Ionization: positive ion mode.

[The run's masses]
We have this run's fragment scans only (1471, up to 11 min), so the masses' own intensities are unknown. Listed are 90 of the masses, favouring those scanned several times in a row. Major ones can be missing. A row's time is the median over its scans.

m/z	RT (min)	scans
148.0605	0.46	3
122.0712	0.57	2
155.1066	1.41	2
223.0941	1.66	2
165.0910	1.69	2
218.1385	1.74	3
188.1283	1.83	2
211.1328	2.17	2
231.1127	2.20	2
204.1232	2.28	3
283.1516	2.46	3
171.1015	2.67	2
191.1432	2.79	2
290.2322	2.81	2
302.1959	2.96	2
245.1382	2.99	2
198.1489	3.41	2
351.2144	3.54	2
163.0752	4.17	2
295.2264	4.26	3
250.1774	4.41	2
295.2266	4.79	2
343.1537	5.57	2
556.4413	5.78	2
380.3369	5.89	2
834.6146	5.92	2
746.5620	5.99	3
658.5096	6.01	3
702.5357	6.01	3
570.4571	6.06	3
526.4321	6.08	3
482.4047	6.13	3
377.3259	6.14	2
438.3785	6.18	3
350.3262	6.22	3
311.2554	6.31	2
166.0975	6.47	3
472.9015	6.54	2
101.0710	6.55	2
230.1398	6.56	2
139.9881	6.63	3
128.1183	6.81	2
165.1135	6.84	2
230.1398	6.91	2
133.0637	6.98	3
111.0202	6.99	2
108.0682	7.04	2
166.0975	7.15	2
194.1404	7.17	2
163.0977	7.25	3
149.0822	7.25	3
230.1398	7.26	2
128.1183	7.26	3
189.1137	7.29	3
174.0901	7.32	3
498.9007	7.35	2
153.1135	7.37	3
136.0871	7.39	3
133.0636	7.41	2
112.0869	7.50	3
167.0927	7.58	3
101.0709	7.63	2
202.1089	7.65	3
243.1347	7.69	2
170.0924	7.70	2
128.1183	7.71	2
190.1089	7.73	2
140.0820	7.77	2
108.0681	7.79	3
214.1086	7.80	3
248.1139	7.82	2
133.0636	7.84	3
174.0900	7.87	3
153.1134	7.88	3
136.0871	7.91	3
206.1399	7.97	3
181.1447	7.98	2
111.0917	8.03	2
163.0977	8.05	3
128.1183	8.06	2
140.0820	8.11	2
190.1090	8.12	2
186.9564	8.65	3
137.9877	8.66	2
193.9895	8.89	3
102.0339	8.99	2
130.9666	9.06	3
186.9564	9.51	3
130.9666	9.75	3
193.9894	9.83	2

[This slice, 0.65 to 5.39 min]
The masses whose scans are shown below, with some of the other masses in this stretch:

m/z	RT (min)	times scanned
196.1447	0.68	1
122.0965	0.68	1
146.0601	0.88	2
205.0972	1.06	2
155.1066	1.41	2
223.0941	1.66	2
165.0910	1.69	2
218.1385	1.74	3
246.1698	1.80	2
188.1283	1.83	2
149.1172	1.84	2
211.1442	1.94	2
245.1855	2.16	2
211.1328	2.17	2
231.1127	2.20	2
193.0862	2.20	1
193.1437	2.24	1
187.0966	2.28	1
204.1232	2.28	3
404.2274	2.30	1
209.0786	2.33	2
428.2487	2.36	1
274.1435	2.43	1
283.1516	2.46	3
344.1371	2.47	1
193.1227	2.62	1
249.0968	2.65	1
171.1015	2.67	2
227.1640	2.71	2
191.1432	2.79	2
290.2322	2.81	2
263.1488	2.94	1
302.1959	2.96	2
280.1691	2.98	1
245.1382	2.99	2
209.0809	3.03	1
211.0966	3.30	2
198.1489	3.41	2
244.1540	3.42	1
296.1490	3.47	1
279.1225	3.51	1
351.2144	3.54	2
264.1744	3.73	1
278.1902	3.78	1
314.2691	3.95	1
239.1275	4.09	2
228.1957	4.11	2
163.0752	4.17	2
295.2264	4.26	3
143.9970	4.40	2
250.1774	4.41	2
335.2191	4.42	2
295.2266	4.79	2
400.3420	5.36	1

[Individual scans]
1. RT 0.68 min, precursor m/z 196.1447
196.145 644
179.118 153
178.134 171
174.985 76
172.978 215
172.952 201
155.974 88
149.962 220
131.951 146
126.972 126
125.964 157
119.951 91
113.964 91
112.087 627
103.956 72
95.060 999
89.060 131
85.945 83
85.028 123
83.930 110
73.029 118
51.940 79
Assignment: C10H18N3O+; most likely C10H17N3O as [M+H]+. No structure assigned. Confidence 0.95.
Annotated peaks:
95.060: C5H7N2+
112.087: C5H10N3+ loss of C5H8O
178.134: C10H16N3+ loss of H2O
179.118: C10H15N2O+ loss of NH3
196.145: C10H18N3O+ (precursor)

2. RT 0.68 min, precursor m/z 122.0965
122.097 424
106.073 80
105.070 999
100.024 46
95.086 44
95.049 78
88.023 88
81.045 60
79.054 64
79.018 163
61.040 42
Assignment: Ion formula C8H12N+; adduct and structure open. Confidence 1.00. Class: Benzene and substituted derivatives.
Annotated peaks:
79.054: C6H7+ loss of C2H5N
95.086: C7H11+ loss of HCN
105.070: C8H9+ loss of NH3
122.097: C8H12N+ (precursor)

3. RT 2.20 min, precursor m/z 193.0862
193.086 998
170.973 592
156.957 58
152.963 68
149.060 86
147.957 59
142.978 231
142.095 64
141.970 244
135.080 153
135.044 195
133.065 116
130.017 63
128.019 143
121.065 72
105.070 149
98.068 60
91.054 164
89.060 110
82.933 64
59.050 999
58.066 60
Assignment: Best ion formula, uncertain: C11H13O3+. A better scan would help confirm this. Confidence 0.86.
Annotated peaks:
59.050: C3H7O+
91.054: C7H7+
105.070: C8H9+ loss of C3H4O3
121.065: C8H9O+ loss of C3H4O2
133.065: C9H9O+ loss of C2H4O2
135.044: C8H7O2+ loss of C3H6O
135.080: C9H11O+ loss of C2H2O2
149.060: C9H9O2+ loss of C2H4O
193.086: C11H13O3+ (precursor)

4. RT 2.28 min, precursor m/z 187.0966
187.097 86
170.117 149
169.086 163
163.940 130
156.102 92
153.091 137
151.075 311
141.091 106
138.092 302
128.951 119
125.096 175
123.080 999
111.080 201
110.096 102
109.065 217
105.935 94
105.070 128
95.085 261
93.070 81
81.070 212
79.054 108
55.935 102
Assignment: C9H15O4+; most likely C9H14O4 as [M+H]+. No structure assigned. Confidence 0.89.
Annotated peaks:
79.054: C6H7+
81.070: C6H9+
93.070: C7H9+ loss of C2H6O4
95.085: C7H11+ loss of C2H4O4
105.070: C8H9+
109.065: C7H9O+ loss of C2H6O3
111.080: C7H11O+ loss of C2H4O3
123.080: C8H11O+ loss of CH2O2 + H2O
125.096: C8H13O+ loss of CH2O3
141.091: C8H13O2+ loss of CH2O2
151.075: C9H11O2+ loss of 2 H2O
169.086: C9H13O3+ loss of H2O
187.097: C9H15O4+ (precursor)

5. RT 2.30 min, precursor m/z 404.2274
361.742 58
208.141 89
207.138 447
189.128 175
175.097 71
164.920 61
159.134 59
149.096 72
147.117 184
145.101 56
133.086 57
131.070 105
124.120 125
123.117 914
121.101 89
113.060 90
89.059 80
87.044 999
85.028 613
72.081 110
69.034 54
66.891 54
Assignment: C19H34NO8+; most likely C19H30O8 as [M+NH4]+. No structure assigned. Confidence 0.94. Class: Prenol lipids.
Annotated peaks:
69.034: C4H5O+
85.028: C4H5O2+
87.044: C4H7O2+
89.059: C4H9O2+
113.060: C6H9O2+
121.101: C9H13+
123.117: C9H15+
131.070: C6H11O3+
133.086: C6H13O3+
145.101: C11H13+
147.117: C11H15+
149.096: C10H13O+
175.097: C8H15O4+
189.128: C13H17O+
207.138: C13H19O2+
Structure candidates for C19H30O8 [M+NH4]+, most likely first:
23% CC(=O)C=C(O)C1=C(C)CC(OC2OC(CO)C(O)C(O)C2O)CC1(C)C
8% CC(=O)C=CC12OC1(C)CC(OC1OC(CO)C(O)C(O)C1O)CC2(C)C
6% Sonchuionoside C, CC(=O)C=CC1=C(C)C(O)C(OC2OC(CO)C(O)C(O)C2O)CC1(C)C
4% Citroside A, CC(=O)C=C=C1C(C)(C)CC(O)CC1(C)OC1OC(CO)C(O)C(O)C1O
59% not listed

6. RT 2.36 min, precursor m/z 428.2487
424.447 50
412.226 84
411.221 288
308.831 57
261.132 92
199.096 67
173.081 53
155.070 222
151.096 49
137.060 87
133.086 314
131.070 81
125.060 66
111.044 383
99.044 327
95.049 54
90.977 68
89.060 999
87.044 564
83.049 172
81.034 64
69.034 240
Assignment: C18H38NO10+; most likely C18H34O10 as [M+NH4]+. No structure assigned. Confidence 0.96.
Annotated peaks:
69.034: C4H5O+
81.034: C5H5O+
83.049: C5H7O+
87.044: C4H7O2+
89.060: C4H9O2+
95.049: C6H7O+
99.044: C5H7O2+
111.044: C6H7O2+
125.060: C7H9O2+
131.070: C6H11O3+
133.086: C6H13O3+
137.060: C8H9O2+
151.096: C6H15O4+
155.070: C8H11O3+
173.081: C8H13O4+
199.096: C10H15O4+
411.221: C18H35O10+ loss of NH3

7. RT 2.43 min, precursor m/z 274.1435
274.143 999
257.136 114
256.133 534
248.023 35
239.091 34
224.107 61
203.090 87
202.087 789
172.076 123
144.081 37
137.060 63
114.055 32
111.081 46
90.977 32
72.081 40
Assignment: C16H20NO3+; most likely C16H19NO3 as [M+H]+. No structure assigned. Confidence 0.81.
Annotated peaks:
72.081: C4H10N+
111.081: C7H11O+
114.055: C5H8NO2+
137.060: C8H9O2+
144.081: C10H10N+
172.076: C11H10NO+
202.087: C12H12NO2+ loss of C4H8O
224.107: C15H14NO+
256.133: C16H18NO2+ loss of H2O
274.143: C16H20NO3+ (precursor)
Structure candidates, most likely first:
8% Edulinine, COc1c(CC(O)C(C)(C)O)c(=O)n(C)c2ccccc12 as [M+H-H2O]+
7% Orijanone, COc1c(CC(=O)C(C)C)c(=O)n(C)c2ccccc12 as [M+H]+
4% COc1c2c(nc3c(C)cccc13)OC(C(C)(C)O)C2 as [M+H]+ (in silico)
4% COc1c(CC2OC2(C)C)c(=O)n(C)c2ccccc12 as [M+H]+
77% not listed

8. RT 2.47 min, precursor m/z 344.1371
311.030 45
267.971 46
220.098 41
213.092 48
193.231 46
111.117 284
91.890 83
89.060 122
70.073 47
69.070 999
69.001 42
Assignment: C12H26NO8S+; most likely C12H22O8S as [M+NH4]+. No structure assigned. Another ion of the same compound would help confirm this. Confidence 0.74.
Annotated peaks:
69.070: C5H9+
89.060: C4H9O2+
111.117: C8H15+

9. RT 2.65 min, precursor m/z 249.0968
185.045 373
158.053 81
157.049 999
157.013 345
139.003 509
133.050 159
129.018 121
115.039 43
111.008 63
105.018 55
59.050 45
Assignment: C10H17O7+; most likely C10H16O7 as [M+H]+. No structure assigned. Confidence 0.99. Class: Carboxylic acids and derivatives.
Annotated peaks:
59.050: C3H7O+
105.018: C3H5O4+
111.008: C5H3O3+
115.039: C5H7O3+
129.018: C5H5O4+
133.050: C5H9O4+
157.049: C7H9O4+ loss of C3H8O3
185.045: C8H9O5+

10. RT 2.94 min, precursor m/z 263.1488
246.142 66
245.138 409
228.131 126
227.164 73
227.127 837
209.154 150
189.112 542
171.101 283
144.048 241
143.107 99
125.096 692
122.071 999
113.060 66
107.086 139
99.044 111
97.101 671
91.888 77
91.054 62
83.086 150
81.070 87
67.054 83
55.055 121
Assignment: Ion formula C12H23O6+; adduct and structure open. Confidence 1.00.
Annotated peaks:
55.055: C4H7+
67.054: C5H7+
81.070: C6H9+
83.086: C6H11+
91.054: C7H7+
97.101: C7H13+
99.044: C5H7O2+
107.086: C8H11+
113.060: C6H9O2+
125.096: C8H13O+
143.107: C8H15O2+
171.101: C9H15O3+ loss of C3H8O3
189.112: C9H17O4+ loss of C3H6O2
227.127: C12H19O4+ loss of 2 H2O
245.138: C12H21O5+ loss of H2O

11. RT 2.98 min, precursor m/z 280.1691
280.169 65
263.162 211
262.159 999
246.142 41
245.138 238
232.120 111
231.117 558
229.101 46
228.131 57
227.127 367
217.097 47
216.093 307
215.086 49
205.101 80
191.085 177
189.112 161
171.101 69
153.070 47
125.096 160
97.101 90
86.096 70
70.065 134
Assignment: [M+H]+ of C19H21NO, probably E-10-Hydroxynortriptyline, CNCCC=C1c2ccccc2CC(O)c2ccccc21. Confidence 0.73.
Annotated peaks:
70.065: C4H8N+
86.096: C5H12N+
97.101: C7H13+
125.096: C8H13O+
153.070: C12H9+
191.085: C15H11+ loss of C4H11NO
205.101: C16H13+ loss of C3H9NO
216.093: C17H12+•
231.117: C18H15+
262.159: C19H20N+ loss of H2O
280.169: C19H22NO+ (precursor)
Structure candidates for C19H21NO [M+H]+, most likely first:
73% E-10-Hydroxynortriptyline, CNCCC=C1c2ccccc2CC(O)c2ccccc21
27% not listed

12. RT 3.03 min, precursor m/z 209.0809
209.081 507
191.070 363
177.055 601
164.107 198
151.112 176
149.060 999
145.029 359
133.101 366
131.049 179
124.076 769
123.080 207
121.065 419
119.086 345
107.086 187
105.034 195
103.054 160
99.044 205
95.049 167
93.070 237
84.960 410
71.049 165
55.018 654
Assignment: [M+H]+ of C11H12O4: Sinapaldehyde, COc1cc(C=CC=O)cc(OC)c1O, or an isomer much like it. Confidence 0.91.
Annotated peaks:
55.018: C3H3O+
71.049: C4H7O+
93.070: C7H9+
95.049: C6H7O+
99.044: C5H7O2+
103.054: C8H7+
105.034: C7H5O+
107.086: C8H11+
119.086: C9H11+ loss of C2H2O4
121.065: C8H9O+ loss of C3H4O3
123.080: C8H11O+ loss of C3H2O3
131.049: C9H7O+ loss of C2H6O3
145.029: C9H5O2+
149.060: C9H9O2+ loss of C2H4O2
177.055: C10H9O3+ loss of CH4O
191.070: C11H11O3+ loss of H2O
209.081: C11H13O4+ (precursor)
Structure candidates for C11H12O4 [M+H]+, most likely first:
36% Sinapaldehyde, COc1cc(C=CC=O)cc(OC)c1O
64% not listed

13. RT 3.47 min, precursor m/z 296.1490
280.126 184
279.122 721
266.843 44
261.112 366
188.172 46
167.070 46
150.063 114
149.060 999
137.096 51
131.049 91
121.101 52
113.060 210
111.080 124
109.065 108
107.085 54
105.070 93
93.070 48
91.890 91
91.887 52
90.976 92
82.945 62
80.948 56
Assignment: C15H22NO5+; most likely C15H18O5 as [M+NH4]+. No structure assigned. Confidence 0.95.
Annotated peaks:
93.070: C7H9+
105.070: C8H9+
107.085: C8H11+
109.065: C7H9O+
111.080: C7H11O+
113.060: C6H9O2+
121.101: C9H13+
131.049: C9H7O+
137.096: C9H13O+
149.060: C9H9O2+
167.070: C9H11O3+
261.112: C15H17O4+ loss of H2O + NH3
279.122: C15H19O5+ loss of NH3
Structure candidates for C15H18O5 [M+NH4]+, most likely first:
12% CC(CC(=O)CC(C)c1ccc(C(=O)O)cc1)C(=O)O (in silico)
88% not listed

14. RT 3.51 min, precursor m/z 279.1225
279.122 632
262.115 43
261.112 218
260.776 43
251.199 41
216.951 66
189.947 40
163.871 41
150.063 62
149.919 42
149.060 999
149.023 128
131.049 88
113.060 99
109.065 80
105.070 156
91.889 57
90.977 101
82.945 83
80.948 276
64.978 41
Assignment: Appears at about the same time as scan 13, and together they fit one molecule, C15H18O5, as [M+NH4]+ there and [M+H]+ here. So this ion is probably C15H19O5+.
Annotated peaks:
105.070: C8H9+
109.065: C7H9O+
113.060: C6H9O2+
131.049: C9H7O+
149.023: C8H5O3+
149.060: C9H9O2+
261.112: C15H17O4+ loss of H2O
279.122: C15H19O5+ (precursor)

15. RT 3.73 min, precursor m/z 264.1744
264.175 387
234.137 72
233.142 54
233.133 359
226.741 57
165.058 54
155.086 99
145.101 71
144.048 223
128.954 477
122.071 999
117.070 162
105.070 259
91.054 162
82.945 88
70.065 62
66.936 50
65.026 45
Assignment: Ion formula C19H22N+; adduct and structure open. Some main peaks are unassigned, so the spectrum may be mixed.

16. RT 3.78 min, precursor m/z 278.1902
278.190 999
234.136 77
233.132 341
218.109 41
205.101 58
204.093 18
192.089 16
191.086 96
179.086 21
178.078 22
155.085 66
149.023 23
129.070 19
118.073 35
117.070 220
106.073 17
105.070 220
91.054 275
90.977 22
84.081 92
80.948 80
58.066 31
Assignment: Ion formula C20H24N+; adduct and structure open. Confidence 1.00. Class: Dibenzocycloheptenes.
Annotated peaks:
58.066: C3H8N+
84.081: C5H10N+
91.054: C7H7+
105.070: C8H9+
117.070: C9H9+
129.070: C10H9+
155.085: C12H11+
179.086: C14H11+ loss of C6H13N
191.086: C15H11+ loss of C5H13N
205.101: C16H13+ loss of C4H11N
218.109: C17H14+•
233.132: C18H17+ loss of C2H7N
278.190: C20H24N+ (precursor)

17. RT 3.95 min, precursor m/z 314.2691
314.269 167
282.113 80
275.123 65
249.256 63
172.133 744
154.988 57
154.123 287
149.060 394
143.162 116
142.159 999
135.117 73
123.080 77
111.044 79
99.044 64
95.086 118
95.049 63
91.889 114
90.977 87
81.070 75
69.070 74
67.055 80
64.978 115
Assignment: Ion formula C18H36NO3+; adduct and structure open. A better scan would help confirm this. Confidence 0.96.
Annotated peaks:
67.055: C5H7+
69.070: C5H9+
81.070: C6H9+
95.049: C6H7O+
95.086: C7H11+
99.044: C5H7O2+
111.044: C6H7O2+
123.080: C8H11O+
135.117: C10H15+
142.159: C9H20N+
154.123: C9H16NO+
172.133: C9H18NO2+
314.269: C18H36NO3+ (precursor)

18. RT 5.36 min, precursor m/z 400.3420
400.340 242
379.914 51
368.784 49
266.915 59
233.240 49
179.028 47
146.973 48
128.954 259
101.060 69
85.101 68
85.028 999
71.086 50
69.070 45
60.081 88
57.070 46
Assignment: Ion formula C23H46NO4+; adduct and structure open. Confidence 1.00. Class: Fatty Acyls.
Annotated peaks:
57.070: C4H9+
60.081: C3H10N+
69.070: C5H9+
71.086: C5H11+
85.028: C4H5O2+
85.101: C6H13+
101.060: C5H9O2+
400.340: C23H46NO4+ (precursor)

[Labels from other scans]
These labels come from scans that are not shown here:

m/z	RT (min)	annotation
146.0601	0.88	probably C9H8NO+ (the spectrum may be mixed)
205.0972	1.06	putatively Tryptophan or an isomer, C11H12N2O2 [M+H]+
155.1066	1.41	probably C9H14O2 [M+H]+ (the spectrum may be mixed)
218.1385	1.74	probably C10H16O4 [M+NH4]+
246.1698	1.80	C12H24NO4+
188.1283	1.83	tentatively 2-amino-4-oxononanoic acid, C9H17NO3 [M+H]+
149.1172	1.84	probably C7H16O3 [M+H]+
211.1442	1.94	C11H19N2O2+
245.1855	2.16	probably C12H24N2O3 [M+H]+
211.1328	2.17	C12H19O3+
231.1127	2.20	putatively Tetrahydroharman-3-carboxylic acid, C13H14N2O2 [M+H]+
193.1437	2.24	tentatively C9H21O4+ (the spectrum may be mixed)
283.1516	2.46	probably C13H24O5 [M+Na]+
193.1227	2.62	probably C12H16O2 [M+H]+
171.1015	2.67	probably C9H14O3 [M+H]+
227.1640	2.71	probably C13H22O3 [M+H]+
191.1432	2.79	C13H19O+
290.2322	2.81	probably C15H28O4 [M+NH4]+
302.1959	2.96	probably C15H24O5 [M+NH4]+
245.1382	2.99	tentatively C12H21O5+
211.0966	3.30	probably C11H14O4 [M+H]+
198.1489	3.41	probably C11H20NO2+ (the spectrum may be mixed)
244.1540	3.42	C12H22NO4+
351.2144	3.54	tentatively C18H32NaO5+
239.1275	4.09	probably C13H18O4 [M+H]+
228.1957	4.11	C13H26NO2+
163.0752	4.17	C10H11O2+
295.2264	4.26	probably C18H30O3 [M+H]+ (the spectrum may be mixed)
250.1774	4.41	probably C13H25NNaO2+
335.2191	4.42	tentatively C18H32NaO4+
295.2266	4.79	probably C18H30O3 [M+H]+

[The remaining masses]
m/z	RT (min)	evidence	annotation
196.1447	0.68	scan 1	probably C10H17N3O [M+H]+
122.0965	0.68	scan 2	C8H12N+
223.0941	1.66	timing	probably [M+Na]+ of the molecule that gives 218.1385 (C10H16O4)
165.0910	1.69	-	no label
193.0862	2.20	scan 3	tentatively C11H13O3+
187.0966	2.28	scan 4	probably C9H14O4 [M+H]+
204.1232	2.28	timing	probably [M+NH4]+ of the molecule that gives 187.0966 (C9H14O4)
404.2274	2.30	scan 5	probably C19H30O8 [M+NH4]+
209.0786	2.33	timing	probably [M+Na]+ of the molecule that gives 187.0966 (C9H14O4)
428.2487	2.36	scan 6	probably C18H34O10 [M+NH4]+, in a PEG-type series, so probably a contaminant
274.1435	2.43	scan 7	probably C16H19NO3 [M+H]+
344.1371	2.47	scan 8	probably C12H22O8S [M+NH4]+
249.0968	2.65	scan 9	probably C10H16O7 [M+H]+
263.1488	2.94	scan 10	C12H23O6+
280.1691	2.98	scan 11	likely E-10-Hydroxynortriptyline, C19H21NO [M+H]+
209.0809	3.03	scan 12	Sinapaldehyde or an isomer, C11H12O4 [M+H]+
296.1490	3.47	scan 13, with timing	probably [M+NH4]+ of the molecule that gives 279.1225 (C15H18O5)
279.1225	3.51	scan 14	probably C15H18O5 [M+H]+
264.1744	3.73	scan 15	probably C19H22N+ (the spectrum may be mixed)
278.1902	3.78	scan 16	C20H24N+
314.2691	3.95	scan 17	probably C18H36NO3+
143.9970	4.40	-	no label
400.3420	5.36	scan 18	C23H46NO4+

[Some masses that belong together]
- At 1.74 min, 2 masses probably come from one molecule, C10H16O4: 218.1385 [M+NH4]+ and 223.0941 [M+Na]+.
- At 2.28 min, 3 masses probably come from one molecule, C9H14O4: 187.0966 [M+H]+, 209.0786 [M+Na]+ and 204.1232 [M+NH4]+.
- At 3.51 min, 2 masses probably come from one molecule, C15H18O5: 279.1225 [M+H]+ and 296.1490 [M+NH4]+.